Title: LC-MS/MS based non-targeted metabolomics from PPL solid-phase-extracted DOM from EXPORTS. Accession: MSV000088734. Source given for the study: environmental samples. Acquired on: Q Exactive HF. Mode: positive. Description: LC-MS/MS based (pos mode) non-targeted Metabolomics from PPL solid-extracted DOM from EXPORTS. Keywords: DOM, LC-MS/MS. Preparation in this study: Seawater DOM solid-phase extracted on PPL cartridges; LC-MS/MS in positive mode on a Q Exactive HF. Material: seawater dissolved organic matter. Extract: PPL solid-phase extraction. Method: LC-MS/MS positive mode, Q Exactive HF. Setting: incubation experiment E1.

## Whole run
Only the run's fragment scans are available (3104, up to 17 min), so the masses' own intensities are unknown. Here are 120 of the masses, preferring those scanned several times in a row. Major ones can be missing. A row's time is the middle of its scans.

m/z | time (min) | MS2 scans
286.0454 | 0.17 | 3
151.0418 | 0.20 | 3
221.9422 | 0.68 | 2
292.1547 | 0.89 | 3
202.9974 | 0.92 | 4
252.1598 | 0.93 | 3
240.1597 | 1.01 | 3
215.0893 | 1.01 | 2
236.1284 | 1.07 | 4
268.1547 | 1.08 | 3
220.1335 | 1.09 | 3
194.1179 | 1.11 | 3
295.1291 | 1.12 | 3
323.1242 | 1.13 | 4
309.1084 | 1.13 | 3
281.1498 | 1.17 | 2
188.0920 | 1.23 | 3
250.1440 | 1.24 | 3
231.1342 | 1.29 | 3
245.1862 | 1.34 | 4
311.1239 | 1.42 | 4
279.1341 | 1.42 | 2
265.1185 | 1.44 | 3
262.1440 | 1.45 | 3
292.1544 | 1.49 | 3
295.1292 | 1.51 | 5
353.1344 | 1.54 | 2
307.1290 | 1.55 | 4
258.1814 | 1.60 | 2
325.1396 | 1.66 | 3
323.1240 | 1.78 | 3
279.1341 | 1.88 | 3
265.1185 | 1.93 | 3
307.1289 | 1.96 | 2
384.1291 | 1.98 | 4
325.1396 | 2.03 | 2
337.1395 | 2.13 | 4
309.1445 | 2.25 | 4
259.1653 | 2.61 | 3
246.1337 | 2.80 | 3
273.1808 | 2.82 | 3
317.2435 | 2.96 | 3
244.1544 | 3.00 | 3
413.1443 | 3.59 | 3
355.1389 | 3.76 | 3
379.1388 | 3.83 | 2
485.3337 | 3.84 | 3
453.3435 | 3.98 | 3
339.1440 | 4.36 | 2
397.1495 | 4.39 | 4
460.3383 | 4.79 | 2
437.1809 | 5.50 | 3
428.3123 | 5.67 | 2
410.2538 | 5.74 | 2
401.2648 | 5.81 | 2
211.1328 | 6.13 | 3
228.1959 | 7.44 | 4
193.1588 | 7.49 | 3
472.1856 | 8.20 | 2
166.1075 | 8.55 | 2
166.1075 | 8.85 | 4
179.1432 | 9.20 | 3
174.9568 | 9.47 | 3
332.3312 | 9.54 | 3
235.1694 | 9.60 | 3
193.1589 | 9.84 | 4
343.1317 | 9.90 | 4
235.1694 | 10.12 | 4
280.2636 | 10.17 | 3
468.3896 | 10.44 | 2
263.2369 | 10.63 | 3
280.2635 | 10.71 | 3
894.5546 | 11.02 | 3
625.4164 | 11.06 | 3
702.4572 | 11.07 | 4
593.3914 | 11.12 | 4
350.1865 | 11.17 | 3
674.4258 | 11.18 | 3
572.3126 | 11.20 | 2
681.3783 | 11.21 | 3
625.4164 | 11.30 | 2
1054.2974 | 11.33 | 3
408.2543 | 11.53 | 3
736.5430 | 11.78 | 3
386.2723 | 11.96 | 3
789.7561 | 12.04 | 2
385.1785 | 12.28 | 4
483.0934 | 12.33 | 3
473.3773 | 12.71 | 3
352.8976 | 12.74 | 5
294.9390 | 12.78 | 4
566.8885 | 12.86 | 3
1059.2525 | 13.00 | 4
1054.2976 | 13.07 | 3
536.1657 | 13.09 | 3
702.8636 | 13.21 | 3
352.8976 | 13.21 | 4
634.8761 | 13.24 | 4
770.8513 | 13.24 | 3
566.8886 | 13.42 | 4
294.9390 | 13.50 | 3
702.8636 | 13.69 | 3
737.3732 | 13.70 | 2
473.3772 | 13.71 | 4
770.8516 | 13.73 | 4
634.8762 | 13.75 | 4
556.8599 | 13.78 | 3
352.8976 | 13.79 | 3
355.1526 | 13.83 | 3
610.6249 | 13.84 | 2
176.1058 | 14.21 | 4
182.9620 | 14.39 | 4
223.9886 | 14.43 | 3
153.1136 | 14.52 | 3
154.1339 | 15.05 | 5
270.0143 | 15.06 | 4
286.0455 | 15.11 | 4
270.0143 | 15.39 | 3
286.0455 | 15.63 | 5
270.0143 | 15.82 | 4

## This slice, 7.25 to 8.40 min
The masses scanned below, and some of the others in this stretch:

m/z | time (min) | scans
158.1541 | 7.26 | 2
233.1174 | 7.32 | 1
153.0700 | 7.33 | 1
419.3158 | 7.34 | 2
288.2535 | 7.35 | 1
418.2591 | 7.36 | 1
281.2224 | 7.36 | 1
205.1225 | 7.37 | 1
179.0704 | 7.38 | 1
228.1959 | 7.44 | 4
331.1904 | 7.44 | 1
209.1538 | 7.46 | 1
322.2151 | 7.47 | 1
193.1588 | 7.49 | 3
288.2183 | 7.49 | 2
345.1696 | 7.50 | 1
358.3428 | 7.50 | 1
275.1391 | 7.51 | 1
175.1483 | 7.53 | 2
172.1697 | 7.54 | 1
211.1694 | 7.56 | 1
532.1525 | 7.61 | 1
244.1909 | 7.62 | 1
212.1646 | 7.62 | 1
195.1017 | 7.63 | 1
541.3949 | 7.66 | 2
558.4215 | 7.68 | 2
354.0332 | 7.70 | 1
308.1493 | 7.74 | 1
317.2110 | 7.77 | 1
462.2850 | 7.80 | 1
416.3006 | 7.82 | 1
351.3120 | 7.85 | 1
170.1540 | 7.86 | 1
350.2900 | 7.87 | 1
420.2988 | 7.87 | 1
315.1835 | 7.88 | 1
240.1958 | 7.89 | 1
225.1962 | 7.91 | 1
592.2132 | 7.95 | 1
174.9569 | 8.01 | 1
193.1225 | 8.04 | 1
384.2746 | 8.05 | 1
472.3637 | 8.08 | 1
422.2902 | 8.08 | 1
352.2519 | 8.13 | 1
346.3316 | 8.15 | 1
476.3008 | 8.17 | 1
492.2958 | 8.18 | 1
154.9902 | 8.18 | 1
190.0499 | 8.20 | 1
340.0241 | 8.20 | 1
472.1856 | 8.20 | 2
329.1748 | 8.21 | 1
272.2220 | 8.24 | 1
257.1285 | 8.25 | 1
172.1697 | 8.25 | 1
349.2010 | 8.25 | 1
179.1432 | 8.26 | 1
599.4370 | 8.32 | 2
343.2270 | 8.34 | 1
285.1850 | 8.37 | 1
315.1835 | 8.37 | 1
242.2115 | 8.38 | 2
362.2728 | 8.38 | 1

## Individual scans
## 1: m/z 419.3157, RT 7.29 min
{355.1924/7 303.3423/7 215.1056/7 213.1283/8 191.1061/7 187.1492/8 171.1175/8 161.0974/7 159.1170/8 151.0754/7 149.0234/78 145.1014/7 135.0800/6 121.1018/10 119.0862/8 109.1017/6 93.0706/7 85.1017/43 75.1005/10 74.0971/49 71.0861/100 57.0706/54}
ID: Ion C26H43O4+, likely [M+H]+ of C26H42O4; structure open. Class: Benzene and substituted derivatives.
Annotated peaks: 57.0706 C4H9+; 71.0861 C5H11+; 85.1017 C6H13+; 93.0706 C7H9+; 109.1017 C8H13+; 119.0862 C9H11+; 121.1018 C9H13+; 135.0800 C9H11O+; 145.1014 C11H13+; 149.0234 C8H5O3+; 151.0754 C9H11O2+; 159.1170 C12H15+; 161.0974 C11H13O+; 171.1175 C13H15+; 187.1492 C14H19+; 213.1283 C15H17O+

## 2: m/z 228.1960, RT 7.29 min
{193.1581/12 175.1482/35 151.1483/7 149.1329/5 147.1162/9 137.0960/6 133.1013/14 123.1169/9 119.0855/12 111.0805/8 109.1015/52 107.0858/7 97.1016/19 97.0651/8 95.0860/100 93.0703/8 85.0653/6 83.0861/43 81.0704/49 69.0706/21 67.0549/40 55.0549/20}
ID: The ion is C13H26NO2+. Class: Fatty Acyls.
Annotated peaks: 55.0549 C4H7+; 67.0549 C5H7+; 69.0706 C5H9+; 81.0704 C6H9+; 83.0861 C6H11+; 85.0653 C5H9O+; 93.0703 C7H9+; 95.0860 C7H11+; 97.0651 C6H9O+; 97.1016 C7H13+; 107.0858 C8H11+; 109.1015 C8H13+; 111.0805 C7H11O+; 119.0855 C9H11+; 123.1169 C9H15+; 133.1013 C10H13+; 149.1329 C11H17+; 151.1483 C11H19+; 175.1482 C13H19+

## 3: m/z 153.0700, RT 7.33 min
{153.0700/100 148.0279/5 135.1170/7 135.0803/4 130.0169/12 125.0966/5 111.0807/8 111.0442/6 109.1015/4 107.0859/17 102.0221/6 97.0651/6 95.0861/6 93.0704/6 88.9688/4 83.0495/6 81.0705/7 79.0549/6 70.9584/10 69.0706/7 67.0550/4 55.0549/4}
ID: By mass alone: 79.0549 C6H7+.

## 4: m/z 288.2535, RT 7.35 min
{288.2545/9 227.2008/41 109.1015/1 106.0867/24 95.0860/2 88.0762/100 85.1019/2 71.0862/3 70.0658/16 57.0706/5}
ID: Neutral formula C16H33NO3 ([M+H]+); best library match Lauryl diethanolamide, SMILES CCCCCCCCCCCC(=O)N(CCO)CCO. Branching and double-bond position are not determined by this spectrum.
Annotated peaks: 70.0658 C4H8N+; 71.0862 C5H11+; 85.1019 C6H13+; 88.0762 C4H10NO+; 95.0860 C7H11+; 106.0867 C4H12NO2+; 109.1015 C8H13+; 227.2008 C14H27O2+; 288.2545 C16H34NO3+ precursor

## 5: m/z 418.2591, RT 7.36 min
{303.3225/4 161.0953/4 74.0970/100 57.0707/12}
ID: Tentative composition C24H36NO5+. Another ion of the same compound would help confirm this.
Annotated peaks: 57.0707 C4H9+; 74.0970 C4H12N+

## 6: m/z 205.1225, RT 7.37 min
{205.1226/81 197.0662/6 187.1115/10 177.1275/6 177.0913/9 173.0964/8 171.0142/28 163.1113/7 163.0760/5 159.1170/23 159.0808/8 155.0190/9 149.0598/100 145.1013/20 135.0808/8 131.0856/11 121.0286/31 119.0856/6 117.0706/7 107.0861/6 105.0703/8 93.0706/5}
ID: The ion is C13H17O2+. May be an in-source fragment.
Annotated peaks: 93.0706 C7H9+; 105.0703 C8H9+; 107.0861 C8H11+; 117.0706 C9H9+; 119.0856 C9H11+; 121.0286 C7H5O2+; 131.0856 C10H11+; 135.0808 C9H11O+; 145.1013 C11H13+; 149.0598 C9H9O2+; 159.0808 C11H11O+; 159.1170 C12H15+; 163.0760 C10H11O2+; 163.1113 C11H15O+; 173.0964 C12H13O+; 177.0913 C11H13O2+; 177.1275 C12H17O+; 187.1115 C13H15O+; 205.1226 C13H17O2+ precursor

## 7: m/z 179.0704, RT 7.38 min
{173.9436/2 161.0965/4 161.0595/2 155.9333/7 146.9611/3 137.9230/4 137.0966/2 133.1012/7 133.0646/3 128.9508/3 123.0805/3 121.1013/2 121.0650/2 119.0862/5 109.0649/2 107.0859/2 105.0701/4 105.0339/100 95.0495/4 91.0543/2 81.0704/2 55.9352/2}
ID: Ion C10H11O3+, likely [M+H]+ of C10H10O3; structure open.
Structure candidates for C10H10O3 [M+H]+, most likely first: Ethyl benzoylformate, CCOC(=O)C(=O)c1ccccc1 (0.13); none of these (0.87)
Annotated peaks: 105.0339 C7H5O+; 105.0701 C8H9+

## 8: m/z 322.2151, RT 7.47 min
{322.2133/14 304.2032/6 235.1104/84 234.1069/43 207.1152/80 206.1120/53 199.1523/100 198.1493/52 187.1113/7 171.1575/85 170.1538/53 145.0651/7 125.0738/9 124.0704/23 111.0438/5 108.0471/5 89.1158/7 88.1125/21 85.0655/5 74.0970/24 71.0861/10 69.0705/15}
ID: By mass alone: 88.1125 C5H14N+, 85.0655 C5H9O+, 74.0970 C4H12N+, 71.0861 C5H11+, 69.0705 C5H9+.

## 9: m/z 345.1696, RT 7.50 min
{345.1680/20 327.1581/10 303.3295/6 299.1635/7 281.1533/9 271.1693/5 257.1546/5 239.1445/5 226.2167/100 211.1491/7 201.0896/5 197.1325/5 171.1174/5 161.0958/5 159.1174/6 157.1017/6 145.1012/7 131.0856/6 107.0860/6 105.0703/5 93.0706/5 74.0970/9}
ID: The ion is C20H25O5+. Much of the strong signal is not assigned to this ion.

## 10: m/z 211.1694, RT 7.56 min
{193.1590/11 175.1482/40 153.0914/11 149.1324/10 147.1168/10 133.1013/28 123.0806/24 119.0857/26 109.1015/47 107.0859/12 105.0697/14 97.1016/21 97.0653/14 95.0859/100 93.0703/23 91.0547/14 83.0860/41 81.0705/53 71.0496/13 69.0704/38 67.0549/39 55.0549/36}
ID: Probably FA 13:1;O, C13H24O3, as [M+H-H2O]+.
Annotated peaks: 55.0549 C4H7+; 67.0549 C5H7+; 69.0704 C5H9+; 71.0496 C4H7O+; 81.0705 C6H9+; 83.0860 C6H11+; 91.0547 C7H7+; 93.0703 C7H9+; 95.0859 C7H11+; 97.0653 C6H9O+; 97.1016 C7H13+; 105.0697 C8H9+; 107.0859 C8H11+; 109.1015 C8H13+; 123.0806 C8H11O+; 133.1013 C10H13+; 147.1168 C11H15+; 149.1324 C11H17+; 153.0914 C9H13O2+; 175.1482 C13H19+; 193.1590 C13H21O+

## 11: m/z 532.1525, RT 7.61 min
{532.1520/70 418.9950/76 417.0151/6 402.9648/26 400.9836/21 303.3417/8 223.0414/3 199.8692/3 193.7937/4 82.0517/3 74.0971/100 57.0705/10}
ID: By mass alone: 74.0971 C4H12N+, 57.0705 C4H9+.

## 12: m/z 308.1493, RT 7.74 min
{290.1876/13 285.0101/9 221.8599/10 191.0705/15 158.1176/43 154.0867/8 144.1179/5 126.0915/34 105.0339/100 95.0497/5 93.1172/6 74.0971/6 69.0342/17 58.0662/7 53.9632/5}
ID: Ion C16H22NO5+, likely [M+H]+ of C16H21NO5; structure open. Class: Carboxylic acids and derivatives.
Annotated peaks: 58.0662 C3H8N+; 69.0342 C4H5O+; 74.0971 C4H12N+; 95.0497 C6H7O+; 105.0339 C7H5O+; 126.0915 C7H12NO+; 154.0867 C8H12NO2+; 158.1176 C8H16NO2+; 191.0705 C11H11O3+

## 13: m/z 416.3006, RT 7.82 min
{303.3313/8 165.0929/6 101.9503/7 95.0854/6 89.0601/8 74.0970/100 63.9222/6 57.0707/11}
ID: Tentative composition C22H42NO6+.
Annotated peaks: 57.0707 C4H9+; 74.0970 C4H12N+; 95.0854 C7H11+

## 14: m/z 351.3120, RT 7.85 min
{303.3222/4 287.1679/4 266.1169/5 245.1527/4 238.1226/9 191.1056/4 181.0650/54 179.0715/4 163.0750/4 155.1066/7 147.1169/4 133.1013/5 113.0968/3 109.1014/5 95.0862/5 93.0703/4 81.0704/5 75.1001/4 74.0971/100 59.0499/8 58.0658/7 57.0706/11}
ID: By mass alone: 95.0862 C7H11+, 81.0704 C6H9+, 74.0971 C4H12N+.

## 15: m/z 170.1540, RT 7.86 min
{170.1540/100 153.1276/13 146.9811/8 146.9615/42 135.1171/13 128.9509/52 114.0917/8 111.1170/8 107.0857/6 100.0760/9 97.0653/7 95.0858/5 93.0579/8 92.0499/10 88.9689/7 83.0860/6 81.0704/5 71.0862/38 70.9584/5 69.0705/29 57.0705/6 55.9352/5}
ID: Ion C10H20NO+, likely [M+H]+ of C10H19NO; structure open.
Annotated peaks: 57.0705 C4H9+; 69.0705 C5H9+; 71.0862 C5H11+; 81.0704 C6H9+; 83.0860 C6H11+; 95.0858 C7H11+; 97.0653 C6H9O+; 100.0760 C5H10NO+; 107.0857 C8H11+; 111.1170 C8H15+; 114.0917 C6H12NO+; 135.1171 C10H15+; 153.1276 C10H17O+; 170.1540 C10H20NO+ precursor

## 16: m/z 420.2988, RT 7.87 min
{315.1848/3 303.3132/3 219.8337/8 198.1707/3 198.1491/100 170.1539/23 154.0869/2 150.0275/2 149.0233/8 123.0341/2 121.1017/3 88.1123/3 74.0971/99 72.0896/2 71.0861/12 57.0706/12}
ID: By mass alone: 149.0233 C8H5O3+, 74.0971 C4H12N+, 71.0861 C5H11+.

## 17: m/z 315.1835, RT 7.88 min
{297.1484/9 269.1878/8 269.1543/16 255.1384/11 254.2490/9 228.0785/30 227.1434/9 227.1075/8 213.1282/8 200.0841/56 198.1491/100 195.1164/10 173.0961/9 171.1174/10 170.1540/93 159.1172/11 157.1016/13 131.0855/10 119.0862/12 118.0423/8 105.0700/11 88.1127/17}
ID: By mass alone: 171.1174 C13H15+, 170.1540 C10H20NO+, 159.1172 C12H15+, 157.1016 C12H13+, 131.0855 C10H11+, 119.0862 C9H11+, 105.0700 C8H9+, 88.1127 C5H14N+.

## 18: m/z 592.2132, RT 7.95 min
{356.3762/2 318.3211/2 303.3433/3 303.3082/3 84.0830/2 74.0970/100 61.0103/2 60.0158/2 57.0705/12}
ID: By mass alone: 74.0970 C4H12N+, 57.0705 C4H9+.

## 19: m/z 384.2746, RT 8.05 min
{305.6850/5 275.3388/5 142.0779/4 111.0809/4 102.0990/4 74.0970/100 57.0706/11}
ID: Tentative composition C21H38NO5+.
Annotated peaks: 57.0706 C4H9+; 74.0970 C4H12N+; 111.0809 C7H11O+

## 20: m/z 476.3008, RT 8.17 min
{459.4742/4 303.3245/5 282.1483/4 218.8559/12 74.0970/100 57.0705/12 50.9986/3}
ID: Tentative composition C27H42NO6+. A better scan would help confirm this.
Annotated peaks: 57.0705 C4H9+; 74.0970 C4H12N+

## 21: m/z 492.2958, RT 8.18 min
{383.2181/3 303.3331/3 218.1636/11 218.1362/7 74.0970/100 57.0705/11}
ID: By mass alone: 74.0970 C4H12N+, 57.0705 C4H9+.

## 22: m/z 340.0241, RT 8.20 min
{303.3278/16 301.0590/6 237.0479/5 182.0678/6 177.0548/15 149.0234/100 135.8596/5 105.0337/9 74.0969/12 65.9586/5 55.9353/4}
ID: By mass alone: 149.0234 C8H5O3+, 74.0969 C4H12N+. Commonly read as 149.0234 (phthalate), though other structures fit.

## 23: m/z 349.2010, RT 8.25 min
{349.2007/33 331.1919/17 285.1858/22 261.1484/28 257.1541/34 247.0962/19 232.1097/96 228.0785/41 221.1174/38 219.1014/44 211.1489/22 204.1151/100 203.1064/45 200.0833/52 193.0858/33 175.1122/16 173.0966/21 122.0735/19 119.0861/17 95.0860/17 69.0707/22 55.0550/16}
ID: Ion C20H29O5+, likely [M+H]+ of C20H28O5; structure open.
Annotated peaks: 55.0550 C4H7+; 69.0707 C5H9+; 95.0860 C7H11+; 119.0861 C9H11+; 122.0735 C8H10O+•; 173.0966 C12H13O+; 175.1122 C12H15O+; 193.0858 C11H13O3+; 200.0833 C13H12O2+•; 203.1064 C13H15O2+; 204.1151 C13H16O2+•; 211.1489 C16H19+; 219.1014 C13H15O3+; 221.1174 C13H17O3+; 232.1097 C14H16O3+•; 257.1541 C17H21O2+; 261.1484 C16H21O3+; 285.1858 C19H25O2+; 331.1919 C20H27O4+; 349.2007 C20H29O5+ precursor

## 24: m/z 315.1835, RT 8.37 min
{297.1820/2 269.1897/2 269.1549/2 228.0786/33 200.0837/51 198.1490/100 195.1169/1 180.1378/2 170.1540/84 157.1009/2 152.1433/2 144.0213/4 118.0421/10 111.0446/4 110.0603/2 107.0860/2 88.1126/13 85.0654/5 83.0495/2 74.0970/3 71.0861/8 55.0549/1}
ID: By mass alone: 170.1540 C10H20NO+, 88.1126 C5H14N+, 71.0861 C5H11+.

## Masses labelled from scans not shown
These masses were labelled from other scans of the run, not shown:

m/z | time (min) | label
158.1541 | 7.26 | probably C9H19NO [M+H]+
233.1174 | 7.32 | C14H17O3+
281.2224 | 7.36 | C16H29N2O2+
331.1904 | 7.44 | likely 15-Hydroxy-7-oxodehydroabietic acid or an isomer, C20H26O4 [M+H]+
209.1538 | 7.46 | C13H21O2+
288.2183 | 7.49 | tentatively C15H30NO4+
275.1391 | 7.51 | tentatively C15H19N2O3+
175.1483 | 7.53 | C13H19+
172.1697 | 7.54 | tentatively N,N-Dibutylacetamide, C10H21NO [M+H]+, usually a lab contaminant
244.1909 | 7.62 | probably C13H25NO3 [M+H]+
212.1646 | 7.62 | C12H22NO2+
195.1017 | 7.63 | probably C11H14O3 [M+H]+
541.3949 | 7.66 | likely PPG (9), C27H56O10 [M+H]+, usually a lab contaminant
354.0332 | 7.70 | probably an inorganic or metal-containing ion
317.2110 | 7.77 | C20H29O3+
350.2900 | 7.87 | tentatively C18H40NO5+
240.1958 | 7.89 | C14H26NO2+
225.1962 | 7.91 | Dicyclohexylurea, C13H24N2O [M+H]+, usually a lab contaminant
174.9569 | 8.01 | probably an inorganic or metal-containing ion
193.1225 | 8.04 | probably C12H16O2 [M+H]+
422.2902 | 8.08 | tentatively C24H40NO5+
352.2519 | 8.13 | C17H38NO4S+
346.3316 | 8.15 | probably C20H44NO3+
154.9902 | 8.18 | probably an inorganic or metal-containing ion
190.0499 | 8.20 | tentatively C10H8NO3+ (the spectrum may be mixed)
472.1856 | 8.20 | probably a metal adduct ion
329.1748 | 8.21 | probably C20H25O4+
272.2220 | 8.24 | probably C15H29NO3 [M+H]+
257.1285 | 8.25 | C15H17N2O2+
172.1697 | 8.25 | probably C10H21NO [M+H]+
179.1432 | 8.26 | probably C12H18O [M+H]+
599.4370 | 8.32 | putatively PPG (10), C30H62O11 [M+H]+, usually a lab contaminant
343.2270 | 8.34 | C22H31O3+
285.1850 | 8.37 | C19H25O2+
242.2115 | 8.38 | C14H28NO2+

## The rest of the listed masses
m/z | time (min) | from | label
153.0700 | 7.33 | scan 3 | unknown
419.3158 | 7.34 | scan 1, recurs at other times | probably C26H42O4 [M+H]+ (perhaps background, or a peak's tail)
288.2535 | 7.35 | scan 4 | putatively Lauryl diethanolamide or an isomer, C16H33NO3 [M+H]+, usually a lab contaminant
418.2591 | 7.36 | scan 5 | tentatively C24H36NO5+
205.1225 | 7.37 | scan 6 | C13H17O2+
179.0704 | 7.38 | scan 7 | probably C10H10O3 [M+H]+
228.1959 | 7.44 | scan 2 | C13H26NO2+
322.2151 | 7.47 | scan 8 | unknown
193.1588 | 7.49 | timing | probably [M+H-2H2O]+ of the molecule that gives 211.1694 (likely FA 13:1;O)
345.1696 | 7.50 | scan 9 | probably C20H25O5+ (the spectrum may be mixed)
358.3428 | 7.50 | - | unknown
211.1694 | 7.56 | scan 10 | likely FA 13:1;O, C13H24O3 [M+H-H2O]+
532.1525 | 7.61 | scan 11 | unknown
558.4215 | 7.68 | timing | probably [M+NH4]+ of the molecule that gives 541.3949 (likely PPG (9)), usually a lab contaminant
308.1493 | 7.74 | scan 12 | probably C16H21NO5 [M+H]+
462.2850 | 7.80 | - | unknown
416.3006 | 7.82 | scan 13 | tentatively C22H42NO6+
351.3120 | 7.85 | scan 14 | unknown
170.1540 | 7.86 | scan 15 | probably C10H19NO [M+H]+
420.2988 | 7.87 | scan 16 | unknown
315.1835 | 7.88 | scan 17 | unknown
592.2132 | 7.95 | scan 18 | unknown
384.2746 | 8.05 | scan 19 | tentatively C21H38NO5+
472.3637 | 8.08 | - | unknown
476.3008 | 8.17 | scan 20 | tentatively C27H42NO6+
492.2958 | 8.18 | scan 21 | unknown
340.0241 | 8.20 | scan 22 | unknown
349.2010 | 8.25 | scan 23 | probably C20H28O5 [M+H]+
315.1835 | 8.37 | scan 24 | unknown
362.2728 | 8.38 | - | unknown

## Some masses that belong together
- At 7.56 min, 2 masses probably come from one molecule, likely FA 13:1;O (C13H24O3): 211.1694 [M+H-H2O]+ and 193.1588 [M+H-2H2O]+.
- At 7.66 min, 2 masses probably come from one molecule, likely PPG (9) (C27H56O10), usually a lab contaminant: 541.3949 [M+H]+ and 558.4215 [M+NH4]+.